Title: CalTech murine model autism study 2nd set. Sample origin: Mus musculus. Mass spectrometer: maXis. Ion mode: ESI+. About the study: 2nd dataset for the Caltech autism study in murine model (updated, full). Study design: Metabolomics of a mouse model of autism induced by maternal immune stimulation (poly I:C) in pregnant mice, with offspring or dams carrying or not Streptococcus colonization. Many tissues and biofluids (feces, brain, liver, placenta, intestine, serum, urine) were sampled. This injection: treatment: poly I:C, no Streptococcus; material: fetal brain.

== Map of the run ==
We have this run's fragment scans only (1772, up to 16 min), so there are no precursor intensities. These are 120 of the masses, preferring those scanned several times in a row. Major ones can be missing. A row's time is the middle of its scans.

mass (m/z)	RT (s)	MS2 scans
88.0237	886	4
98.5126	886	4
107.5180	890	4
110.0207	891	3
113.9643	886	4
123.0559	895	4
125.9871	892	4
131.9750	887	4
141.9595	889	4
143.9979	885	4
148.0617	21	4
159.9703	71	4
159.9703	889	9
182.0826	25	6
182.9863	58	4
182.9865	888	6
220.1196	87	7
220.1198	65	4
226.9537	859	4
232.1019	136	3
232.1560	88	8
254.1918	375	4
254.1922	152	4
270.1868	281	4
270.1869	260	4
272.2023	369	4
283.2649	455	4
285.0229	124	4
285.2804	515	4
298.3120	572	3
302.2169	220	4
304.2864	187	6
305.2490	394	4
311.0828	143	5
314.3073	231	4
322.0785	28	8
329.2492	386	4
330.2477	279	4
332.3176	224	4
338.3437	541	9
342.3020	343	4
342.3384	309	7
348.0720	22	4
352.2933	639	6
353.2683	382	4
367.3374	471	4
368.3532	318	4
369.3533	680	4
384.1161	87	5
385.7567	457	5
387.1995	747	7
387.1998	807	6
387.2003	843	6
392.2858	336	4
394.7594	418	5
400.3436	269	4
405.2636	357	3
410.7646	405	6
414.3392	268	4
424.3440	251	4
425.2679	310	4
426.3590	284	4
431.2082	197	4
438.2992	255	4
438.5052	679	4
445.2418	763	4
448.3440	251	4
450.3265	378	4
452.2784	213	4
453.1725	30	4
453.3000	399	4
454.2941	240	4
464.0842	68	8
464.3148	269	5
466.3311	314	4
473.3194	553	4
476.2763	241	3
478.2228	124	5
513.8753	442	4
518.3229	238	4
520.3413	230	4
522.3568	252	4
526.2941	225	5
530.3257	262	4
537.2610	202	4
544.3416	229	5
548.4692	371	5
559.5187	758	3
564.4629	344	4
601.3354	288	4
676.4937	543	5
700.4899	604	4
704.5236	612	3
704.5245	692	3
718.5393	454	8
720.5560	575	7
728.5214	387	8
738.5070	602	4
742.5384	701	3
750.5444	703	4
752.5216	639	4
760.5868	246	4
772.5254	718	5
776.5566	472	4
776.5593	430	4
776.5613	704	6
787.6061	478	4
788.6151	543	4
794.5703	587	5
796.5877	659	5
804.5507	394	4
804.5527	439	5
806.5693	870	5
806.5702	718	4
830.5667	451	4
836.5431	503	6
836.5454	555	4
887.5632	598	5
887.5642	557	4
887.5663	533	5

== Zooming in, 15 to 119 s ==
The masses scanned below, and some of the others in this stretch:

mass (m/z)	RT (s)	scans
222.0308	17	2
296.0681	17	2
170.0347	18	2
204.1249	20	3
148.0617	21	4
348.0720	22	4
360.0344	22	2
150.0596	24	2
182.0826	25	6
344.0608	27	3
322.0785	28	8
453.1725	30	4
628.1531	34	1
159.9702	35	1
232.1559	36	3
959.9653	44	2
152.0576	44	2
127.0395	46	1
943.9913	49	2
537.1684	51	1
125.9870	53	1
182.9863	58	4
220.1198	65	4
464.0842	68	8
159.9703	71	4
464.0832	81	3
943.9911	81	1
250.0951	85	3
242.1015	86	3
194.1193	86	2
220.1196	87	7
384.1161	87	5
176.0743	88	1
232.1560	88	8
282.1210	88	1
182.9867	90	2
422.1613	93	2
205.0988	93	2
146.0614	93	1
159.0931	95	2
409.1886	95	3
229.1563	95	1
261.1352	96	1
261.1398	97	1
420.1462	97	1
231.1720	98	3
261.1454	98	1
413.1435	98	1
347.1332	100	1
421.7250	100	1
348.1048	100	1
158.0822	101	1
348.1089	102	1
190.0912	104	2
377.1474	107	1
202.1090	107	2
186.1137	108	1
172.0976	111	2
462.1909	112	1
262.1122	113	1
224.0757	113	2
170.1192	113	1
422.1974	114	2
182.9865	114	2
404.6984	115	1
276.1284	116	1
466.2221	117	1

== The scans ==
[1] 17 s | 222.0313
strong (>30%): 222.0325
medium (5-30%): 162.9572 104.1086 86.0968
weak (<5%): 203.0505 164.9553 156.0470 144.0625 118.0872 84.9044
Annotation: Likely Phosphocholine, C[N+](C)(C)CCOP(=O)([O-])O (C5H14NO4P, [M+K]+).
Fragment ions:
  86.0968 C5H12N+
  104.1086 C5H14NO+ choline
  162.9572 C2H5KO4P+ loss of C3H9N
  222.0325 C5H14KNO4P+ precursor
Structure candidates for C5H14NO4P [M+K]+, most likely first:
  0.75 Phosphocholine, C[N+](C)(C)CCOP(=O)([O-])O
  0.25 something else

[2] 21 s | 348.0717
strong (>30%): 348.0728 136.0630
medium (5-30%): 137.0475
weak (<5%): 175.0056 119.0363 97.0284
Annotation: Likely adenosine 5'-monophosphate, Nc1ncnc2c1ncn2C1OC(COP(=O)(O)O)C(O)C1O (C10H14N5O7P, [M+H]+). Likely class: Purine nucleotides.
Structure candidates for C10H14N5O7P [M+H]+, most likely first:
  0.81 adenosine 5'-monophosphate, Nc1ncnc2c1ncn2C1OC(COP(=O)(O)O)C(O)C1O
  0.03 3'-AMP, Nc1ncnc2c1ncn2C1OC(CO)C(OP(=O)(O)O)C1O
  0.16 something else

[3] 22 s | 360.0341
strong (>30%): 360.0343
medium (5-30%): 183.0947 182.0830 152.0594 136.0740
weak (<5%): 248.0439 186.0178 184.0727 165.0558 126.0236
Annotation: Likely formula C11H15NO10 ([M+K]+, ion C11H15KNO10+). Likely class: Carboxylic acids and derivatives. This ion alone may not settle the call.
Fragment ions:
  165.0558 C9H9O3+
  182.0830 C9H12NO3+
  248.0439 C8H10NO8+
  360.0343 C11H15KNO10+ precursor

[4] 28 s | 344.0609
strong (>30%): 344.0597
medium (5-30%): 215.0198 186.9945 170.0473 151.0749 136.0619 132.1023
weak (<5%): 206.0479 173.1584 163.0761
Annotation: Elutes with scan 3, and the two masses fit one molecule, C11H15NO10, as [M+K]+ there and [M+Na]+ here. So this ion is probably C11H15NNaO10+.

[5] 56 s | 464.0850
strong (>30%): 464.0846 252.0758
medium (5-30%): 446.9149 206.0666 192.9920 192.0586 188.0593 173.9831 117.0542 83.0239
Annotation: Likely N(6)-(1,2-dicarboxyethyl)-AMP, O=C(O)CC(Nc1ncnc2c1ncn2C1OC(COP(=O)(O)O)C(O)C1O)C(=O)O (C14H18N5O11P, [M+H]+).
Fragment ions:
  83.0239 C3H3N2O+
  117.0542 C5H9O3+
  464.0846 C14H19N5O11P+ precursor
Structure candidates for C14H18N5O11P [M+H]+, most likely first:
  0.79 N(6)-(1,2-dicarboxyethyl)-AMP, O=C(O)CC(Nc1ncnc2c1ncn2C1OC(COP(=O)(O)O)C(O)C1O)C(=O)O
  0.21 something else

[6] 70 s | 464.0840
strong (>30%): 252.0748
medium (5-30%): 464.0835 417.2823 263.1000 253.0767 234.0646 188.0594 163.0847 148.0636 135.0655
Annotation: Tentative: 2-[[9-[(2S,3S,4R,5R)-3,4-dihydroxy-5-(phosphonooxymethyl)oxolan-2-yl]purin-6-yl]amino]butanedioic acid (C14H18N5O11P, [M+H]+), O=C(O)CC(Nc1ncnc2c1ncn2C1OC(COP(=O)(O)O)C(O)C1O)C(=O)O, or a close isomer.
Fragment ions:
  163.0847 C4H11N4O3+
  464.0835 C14H19N5O11P+ precursor

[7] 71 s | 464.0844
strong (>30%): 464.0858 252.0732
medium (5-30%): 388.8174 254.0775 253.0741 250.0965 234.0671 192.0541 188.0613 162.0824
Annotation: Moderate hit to 2-[[9-[(2S,3S,4R,5R)-3,4-dihydroxy-5-(phosphonooxymethyl)oxolan-2-yl]purin-6-yl]amino]butanedioic acid, O=C(O)CC(Nc1ncnc2c1ncn2C1OC(COP(=O)(O)O)C(O)C1O)C(=O)O; C14H18N5O11P as [M+H]+. The formula is firmer than the structure.

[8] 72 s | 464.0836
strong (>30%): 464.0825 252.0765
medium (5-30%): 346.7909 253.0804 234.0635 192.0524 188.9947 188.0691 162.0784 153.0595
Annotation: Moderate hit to 2-[[9-[(2S,3S,4R,5R)-3,4-dihydroxy-5-(phosphonooxymethyl)oxolan-2-yl]purin-6-yl]amino]butanedioic acid, O=C(O)CC(Nc1ncnc2c1ncn2C1OC(COP(=O)(O)O)C(O)C1O)C(=O)O; C14H18N5O11P as [M+H]+. The formula is firmer than the structure. Class: Nucleosides, nucleotides, and analogues / Purine nucleotides.

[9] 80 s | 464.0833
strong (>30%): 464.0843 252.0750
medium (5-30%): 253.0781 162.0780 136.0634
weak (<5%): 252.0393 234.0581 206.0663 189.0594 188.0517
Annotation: Formula C14H18N5O11P, ion [M+H]+. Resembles 2-[[9-[(2S,3S,4R,5R)-3,4-dihydroxy-5-(phosphonooxymethyl)oxolan-2-yl]purin-6-yl]amino]butanedioic acid (O=C(O)CC(Nc1ncnc2c1ncn2C1OC(COP(=O)(O)O)C(O)C1O)C(=O)O) but not peak for peak; possibly an isomer. Compound class: Purine nucleotides.

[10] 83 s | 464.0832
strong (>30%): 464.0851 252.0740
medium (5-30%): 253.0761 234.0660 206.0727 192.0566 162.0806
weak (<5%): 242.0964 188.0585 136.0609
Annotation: Level 2: 2-[[9-[(2S,3S,4R,5R)-3,4-dihydroxy-5-(phosphonooxymethyl)oxolan-2-yl]purin-6-yl]amino]butanedioic acid | C14H18N5O11P | [M+H]+ | O=C(O)CC(Nc1ncnc2c1ncn2C1OC(COP(=O)(O)O)C(O)C1O)C(=O)O

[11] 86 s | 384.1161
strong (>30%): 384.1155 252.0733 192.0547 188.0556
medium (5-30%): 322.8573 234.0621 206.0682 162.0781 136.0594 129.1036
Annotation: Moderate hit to S-N6-succinyladenosine, O=C(O)CC(Nc1ncnc2c1ncn2C1OC(CO)C(O)C1O)C(=O)O; C14H17N5O8 as [M+H]+. The formula is firmer than the structure. Class: Purine nucleosides.

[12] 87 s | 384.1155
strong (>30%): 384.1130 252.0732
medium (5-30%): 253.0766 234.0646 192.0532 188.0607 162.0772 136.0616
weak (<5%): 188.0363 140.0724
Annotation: Formula C14H17N5O8, ion [M+H]+. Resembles S-N6-succinyladenosine (O1C(CO)C(O)C(O)C1n1cnc2c(NC(CC(=O)O)C(=O)O)ncnc21) but not peak for peak; possibly an isomer. Compound class: Nucleosides, nucleotides, and analogues > Purine nucleosides.

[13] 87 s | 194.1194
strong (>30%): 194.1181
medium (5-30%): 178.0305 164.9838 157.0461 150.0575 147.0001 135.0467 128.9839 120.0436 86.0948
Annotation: Ion formula C11H16NO2+; adduct and structure open. This scan alone may not settle the call.

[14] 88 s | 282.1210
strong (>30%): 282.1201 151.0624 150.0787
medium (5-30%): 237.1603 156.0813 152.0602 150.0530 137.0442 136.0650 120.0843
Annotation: Ion formula probably C11H16N5O4+.
Fragment ions:
  150.0530 C3H8N3O4+
  150.0787 C6H8N5+
  151.0624 C6H7N4O+
  282.1201 C11H16N5O4+ precursor

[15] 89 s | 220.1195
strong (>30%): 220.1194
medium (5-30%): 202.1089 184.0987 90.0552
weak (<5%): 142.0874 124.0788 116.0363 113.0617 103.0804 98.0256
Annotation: C9H17NO5, seen as [M+H]+. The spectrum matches pantothenic acid, CC(C)(CO)C(O)C(=O)NCCC(=O)O (MSI level 2).
Fragment ions:
  90.0552 C3H8NO2+
  98.0256 C4H4NO2+
  116.0363 C4H6NO3+
  184.0987 C9H14NO3+ loss of 2 H2O
  202.1089 C9H16NO4+ loss of H2O
  220.1194 C9H18NO5+ precursor

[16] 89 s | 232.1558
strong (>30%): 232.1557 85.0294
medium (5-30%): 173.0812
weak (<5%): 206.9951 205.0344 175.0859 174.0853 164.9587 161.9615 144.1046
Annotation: Fragments are those of a acylcarnitine. Mass fits CAR 4:0, C11H21NO4, as [M+H]+.
Fragment ions:
  85.0294 C4H5O2+
  144.1046 C7H14NO2+ loss of C4H8O2
  173.0812 C8H13O4+ loss of C3H9N
  232.1557 C11H22NO4+ precursor

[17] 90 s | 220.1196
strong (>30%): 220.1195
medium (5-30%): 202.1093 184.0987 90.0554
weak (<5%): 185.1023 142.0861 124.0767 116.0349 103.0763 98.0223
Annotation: pantothenic acid, C9H17NO5, [M+H]+, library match (level 2). SMILES CC(C)(CO)C(O)C(=O)NCCC(=O)O. Compound class: Organooxygen compounds.
Fragment ions:
  90.0554 C3H8NO2+
  103.0763 C5H11O2+
  116.0349 C4H6NO3+
  124.0767 C7H10NO+
  142.0861 C7H12NO2+ loss of C2H6O3
  184.0987 C9H14NO3+ loss of 2 H2O
  202.1093 C9H16NO4+ loss of H2O
  220.1195 C9H18NO5+ precursor

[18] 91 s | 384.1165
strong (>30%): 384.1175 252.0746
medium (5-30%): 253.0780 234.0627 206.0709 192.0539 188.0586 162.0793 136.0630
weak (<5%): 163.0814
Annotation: [M+H]+, C14H17N5O8, O=C(O)CC(Nc1ncnc2c1ncn2C1OC(CO)C(O)C1O)C(=O)O, S-N6-succinyladenosine [level 2]. Compound class: Nucleosides, nucleotides, and analogues > Purine nucleosides.
Fragment ions:
  162.0793 C7H8N5+
  192.0539 C7H6N5O2+
  252.0746 C9H10N5O4+
  384.1175 C14H18N5O8+ precursor

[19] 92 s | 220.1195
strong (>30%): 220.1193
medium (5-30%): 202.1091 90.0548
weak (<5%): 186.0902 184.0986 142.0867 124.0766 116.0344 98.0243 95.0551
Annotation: pantothenic acid, C9H17NO5, [M+H]+, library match (level 2). SMILES CC(C)(CO)C(O)C(=O)NCCC(=O)O.
Fragment ions:
  90.0548 C3H8NO2+
  98.0243 C4H4NO2+
  116.0344 C4H6NO3+
  124.0766 C7H10NO+
  142.0867 C7H12NO2+ loss of C2H6O3
  184.0986 C9H14NO3+ loss of 2 H2O
  202.1091 C9H16NO4+ loss of H2O
  220.1193 C9H18NO5+ precursor

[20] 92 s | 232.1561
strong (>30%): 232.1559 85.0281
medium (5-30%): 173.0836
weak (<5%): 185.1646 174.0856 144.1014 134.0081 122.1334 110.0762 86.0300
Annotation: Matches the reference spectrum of CAR 4:0: C11H21NO4, ion [M+H]+. (acylcarnitine).
Fragment ions:
  85.0281 C4H5O2+
  144.1014 C7H14NO2+ loss of C4H8O2
  173.0836 C8H13O4+ loss of C3H9N
  232.1559 C11H22NO4+ precursor

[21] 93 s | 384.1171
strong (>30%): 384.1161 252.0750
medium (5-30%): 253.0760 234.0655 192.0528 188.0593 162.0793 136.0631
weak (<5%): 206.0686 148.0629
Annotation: Neutral formula C14H17N5O8 ([M+H]+); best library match S-N6-succinyladenosine, SMILES O=C(O)CC(Nc1ncnc2c1ncn2C1OC(CO)C(O)C1O)C(=O)O. Class: Nucleosides, nucleotides, and analogues > Purine nucleosides.
Fragment ions:
  162.0793 C7H8N5+
  234.0655 C9H8N5O3+
  252.0750 C9H10N5O4+
  384.1161 C14H18N5O8+ precursor

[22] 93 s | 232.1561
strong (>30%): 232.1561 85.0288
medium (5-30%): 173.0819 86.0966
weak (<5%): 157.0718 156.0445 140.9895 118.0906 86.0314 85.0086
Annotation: Level 3: CAR 4:0 | C11H21NO4 | [M+H]+.
Fragment ions:
  85.0288 C4H5O2+
  86.0966 C5H12N+
  173.0819 C8H13O4+ loss of C3H9N
  232.1561 C11H22NO4+ precursor

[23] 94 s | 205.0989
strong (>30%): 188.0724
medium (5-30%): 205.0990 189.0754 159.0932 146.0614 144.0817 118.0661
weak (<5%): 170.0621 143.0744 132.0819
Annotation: [M+H]+ of Tryptophan (C11H12N2O2); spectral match. NC(Cc1c[nH]c2ccccc12)C(=O)O Alternative with the same formula: O=C(O)CNCc1c[nH]c2ccccc12. (Organoheterocyclic compounds / Indoles and derivatives).
Fragment ions:
  118.0661 C8H8N+ loss of C3H5NO2
  132.0819 C9H10N+ loss of C2H3NO2
  144.0817 C10H10N+ loss of CH3NO2
  146.0614 C9H8NO+ loss of C2H5NO
  159.0932 C10H11N2+ loss of CH2O2
  170.0621 C11H8NO+ loss of H2O + NH3
  188.0724 C11H10NO2+ loss of NH3
  205.0990 C11H13N2O2+ precursor

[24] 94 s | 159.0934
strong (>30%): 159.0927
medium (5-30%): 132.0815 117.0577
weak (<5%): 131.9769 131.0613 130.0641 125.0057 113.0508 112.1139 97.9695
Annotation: Likely formula C10H10N2 ([M+H]+, ion C10H11N2+).
Fragment ions:
  130.0641 C9H8N+ loss of CH3N
  131.0613 C8H7N2+ loss of C2H4
  132.0815 C9H10N+ loss of HCN
  159.0927 C10H11N2+ precursor
Structure candidates for C10H10N2 [M+H]+, most likely first:
  0.13 1,5-Naphthalenediamine, Nc1cccc2c(N)cccc12
  0.06 Nicotyrine, Cn1cccc1-c1cccnc1
  0.81 something else

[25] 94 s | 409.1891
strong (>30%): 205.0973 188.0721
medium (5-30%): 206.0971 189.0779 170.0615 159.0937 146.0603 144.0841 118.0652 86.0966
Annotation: Appears at about the same time as scan 23, and the two masses fit one molecule, C11H12N2O2, as [M+H]+ there and [2M+H]+ here. The ion is then C22H25N4O4+.
Fragment ions:
  86.0966 C5H12N+
  118.0652 C8H8N+
  146.0603 C9H8NO+
  159.0937 C10H11N2+
  170.0615 C11H8NO+
  188.0721 C11H10NO2+
  205.0973 C11H13N2O2+
  206.0971 C15H12N+

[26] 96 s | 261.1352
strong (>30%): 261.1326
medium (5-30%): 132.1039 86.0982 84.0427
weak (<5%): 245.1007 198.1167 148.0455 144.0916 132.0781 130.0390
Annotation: Candidate ion formulas, none certain: C13H17N4O2+, score 0.19. Low-mass fragments fit 86.0982 C5H12N+. Often a marker: 86.0982 (leucine or isoleucine immonium); isomers are possible.

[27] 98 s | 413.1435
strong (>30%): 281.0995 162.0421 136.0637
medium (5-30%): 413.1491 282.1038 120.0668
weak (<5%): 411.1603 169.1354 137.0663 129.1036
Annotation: Tentatively N6-Threonylcarbamoyladenosine, CC(O)C(NC(=O)Nc1ncnc2c1ncn2C1OC(CO)C(O)C1O)C(=O)O (C15H20N6O8, [M+H]+). Likely class: Purine nucleosides.
Fragment ions:
  120.0668 C4H10NO3+
  136.0637 C5H6N5+
Structure candidates for C15H20N6O8 [M+H]+, most likely first:
  0.64 N6-Threonylcarbamoyladenosine, CC(O)C(NC(=O)Nc1ncnc2c1ncn2C1OC(CO)C(O)C1O)C(=O)O
  0.36 something else

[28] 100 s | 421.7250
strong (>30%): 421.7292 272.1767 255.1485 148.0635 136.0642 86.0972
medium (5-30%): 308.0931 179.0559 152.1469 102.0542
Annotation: Low-mass fragments fit 102.0542 C4H8NO2+, 86.0972 C5H12N+. Often a marker: 86.0972 (leucine or isoleucine immonium); isomers are possible.

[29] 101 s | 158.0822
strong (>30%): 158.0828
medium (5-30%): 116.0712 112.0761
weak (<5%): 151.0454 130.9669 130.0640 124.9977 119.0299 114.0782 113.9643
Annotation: Tentatively N-acetylproline, CC(=O)N1CCCC1C(=O)O (C7H11NO3, [M+H]+). Likely class: Carboxylic acids and derivatives.
Fragment ions:
  112.0761 C6H10NO+ loss of CH2O2
  116.0712 C5H10NO2+ loss of C2H2O
  158.0828 C7H12NO3+ precursor
Structure candidates for C7H11NO3 [M+H]+, most likely first:
  0.66 N-acetylproline, CC(=O)N1CCCC1C(=O)O
  0.04 Hydroxyethylclavam, O=C1CC2OC(CCO)CN12
  0.30 something else

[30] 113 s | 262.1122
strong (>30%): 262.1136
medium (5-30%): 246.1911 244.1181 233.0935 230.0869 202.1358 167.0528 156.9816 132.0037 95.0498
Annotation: Mass differences fit CH4O to 230.0869.

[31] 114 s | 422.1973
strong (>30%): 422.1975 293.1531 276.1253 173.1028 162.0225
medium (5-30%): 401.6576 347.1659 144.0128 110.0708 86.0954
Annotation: Likely formula C17H31N3O7S ([M+H]+, ion C17H32N3O7S+).
Fragment ions:
  86.0954 C5H12N+
  110.0708 C5H8N3+
  144.0128 C5H6NO2S+
  162.0225 C5H8NO3S+
  293.1531 C12H25N2O4S+
  347.1659 C15H27N2O5S+ loss of C2H5NO2
  422.1975 C17H32N3O7S+ precursor
Structure candidates for C17H31N3O7S [M+H]+, most likely first:
  0.11 CCCCC(CCO)SCC(NC(=O)CCC(N)C(=O)O)C(=O)NCC(=O)O (in silico)
  0.89 something else

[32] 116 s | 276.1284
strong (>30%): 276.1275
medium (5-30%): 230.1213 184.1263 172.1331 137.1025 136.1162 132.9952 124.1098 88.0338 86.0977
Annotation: Ion formula probably C12H22NO4S+. Possibly formed in the source.

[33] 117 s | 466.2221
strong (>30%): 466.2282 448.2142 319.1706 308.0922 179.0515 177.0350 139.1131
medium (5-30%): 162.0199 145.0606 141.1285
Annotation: [M+H]+ of C19H35N3O8S; a weak lead is CCCCCC(O)C(CCO)SCC(NC(=O)CCC(N)C(=O)O)C(=O)NCC(=O)O or something close to it. Likely class: Carboxylic acids and derivatives.
Fragment ions:
  139.1131 C9H15O+
  141.1285 C9H17O+
  145.0606 C5H9N2O3+
  308.0922 C10H18N3O6S+
  448.2142 C19H34N3O7S+ loss of H2O
  466.2282 C19H36N3O8S+ precursor
Structure candidates for C19H35N3O8S [M+H]+, most likely first:
  0.35 CCCCCC(O)C(CCO)SCC(NC(=O)CCC(N)C(=O)O)C(=O)NCC(=O)O
  0.65 something else

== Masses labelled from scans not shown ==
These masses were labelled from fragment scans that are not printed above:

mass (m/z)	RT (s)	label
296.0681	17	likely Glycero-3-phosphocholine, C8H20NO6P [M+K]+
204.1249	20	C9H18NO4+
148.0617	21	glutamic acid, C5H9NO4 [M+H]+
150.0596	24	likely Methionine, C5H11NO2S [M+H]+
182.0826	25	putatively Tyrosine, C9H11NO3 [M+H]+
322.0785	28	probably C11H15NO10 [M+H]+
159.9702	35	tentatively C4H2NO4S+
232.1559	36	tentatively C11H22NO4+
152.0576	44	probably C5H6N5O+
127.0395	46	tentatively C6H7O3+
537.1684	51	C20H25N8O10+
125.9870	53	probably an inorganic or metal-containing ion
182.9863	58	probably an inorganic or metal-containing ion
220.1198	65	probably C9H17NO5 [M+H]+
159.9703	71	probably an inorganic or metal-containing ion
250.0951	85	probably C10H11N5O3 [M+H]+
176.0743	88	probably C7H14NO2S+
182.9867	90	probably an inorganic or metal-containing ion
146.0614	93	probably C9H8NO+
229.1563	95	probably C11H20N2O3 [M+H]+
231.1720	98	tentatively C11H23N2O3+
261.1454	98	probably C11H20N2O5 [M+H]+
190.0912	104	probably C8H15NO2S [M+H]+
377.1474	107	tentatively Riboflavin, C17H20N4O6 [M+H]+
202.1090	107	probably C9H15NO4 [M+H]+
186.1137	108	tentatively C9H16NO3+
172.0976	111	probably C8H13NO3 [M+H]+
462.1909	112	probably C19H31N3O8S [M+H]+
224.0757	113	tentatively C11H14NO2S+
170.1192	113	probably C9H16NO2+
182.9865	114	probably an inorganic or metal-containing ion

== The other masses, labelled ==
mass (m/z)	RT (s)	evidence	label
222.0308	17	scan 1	likely Phosphocholine, C5H14NO4P [M+K]+
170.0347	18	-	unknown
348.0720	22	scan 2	likely adenosine 5'-monophosphate, C10H14N5O7P [M+H]+
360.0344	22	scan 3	probably C11H15NO10 [M+K]+
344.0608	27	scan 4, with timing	probably [M+Na]+ of the molecule that gives 360.0344 (C11H15NO10)
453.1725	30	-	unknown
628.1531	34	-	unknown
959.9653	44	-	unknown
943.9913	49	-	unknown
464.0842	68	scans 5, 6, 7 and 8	likely N(6)-(1,2-dicarboxyethyl)-AMP, C14H18N5O11P [M+H]+
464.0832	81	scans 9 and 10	putatively 2-[[9-[(2S,3S,4R,5R)-3,4-dihydroxy-5-(phosphonooxymethyl)oxolan-2-yl]purin-6-yl]amino]butanedioic acid, C14H18N5O11P [M+H]+
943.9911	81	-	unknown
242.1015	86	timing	probably [M+Na]+ of the molecule that gives 220.1196 (putatively pantothenic acid)
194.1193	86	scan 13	probably C11H16NO2+
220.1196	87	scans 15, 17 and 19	putatively pantothenic acid, C9H17NO5 [M+H]+
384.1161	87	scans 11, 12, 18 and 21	putatively S-N6-succinyladenosine, C14H17N5O8 [M+H]+
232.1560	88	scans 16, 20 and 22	CAR 4:0, C11H21NO4 [M+H]+
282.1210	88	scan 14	tentatively C11H16N5O4+
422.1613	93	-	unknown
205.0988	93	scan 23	putatively Tryptophan or an isomer, C11H12N2O2 [M+H]+
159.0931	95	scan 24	probably C10H10N2 [M+H]+
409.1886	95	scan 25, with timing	probably [2M+H]+ of the molecule that gives 205.0988 (putatively Tryptophan or an isomer)
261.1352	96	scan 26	unknown
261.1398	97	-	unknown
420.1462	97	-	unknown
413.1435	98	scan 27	tentatively N6-Threonylcarbamoyladenosine, C15H20N6O8 [M+H]+
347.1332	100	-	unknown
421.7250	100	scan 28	unknown
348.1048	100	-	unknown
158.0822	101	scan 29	tentatively N-acetylproline, C7H11NO3 [M+H]+
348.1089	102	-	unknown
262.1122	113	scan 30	unknown
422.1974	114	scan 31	probably C17H31N3O7S [M+H]+
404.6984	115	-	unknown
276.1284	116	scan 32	tentatively C12H22NO4S+
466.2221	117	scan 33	tentatively CCCCCC(O)C(CCO)SCC(NC(=O)CCC(N)C(=O)O)C(=O)NCC(=O)O or an isomer, C19H35N3O8S [M+H]+

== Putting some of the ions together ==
- At 22 s, 2 masses probably come from one molecule, C11H15NO10: 360.0344 [M+K]+ and 344.0608 [M+Na]+.
- At 87 s, 2 masses probably come from one molecule, putatively pantothenic acid (C9H17NO5): 220.1196 [M+H]+ and 242.1015 [M+Na]+.
- At 93 s, 2 masses probably come from one molecule, putatively Tryptophan or an isomer (C11H12N2O2): 205.0988 [M+H]+ and 409.1886 [2M+H]+.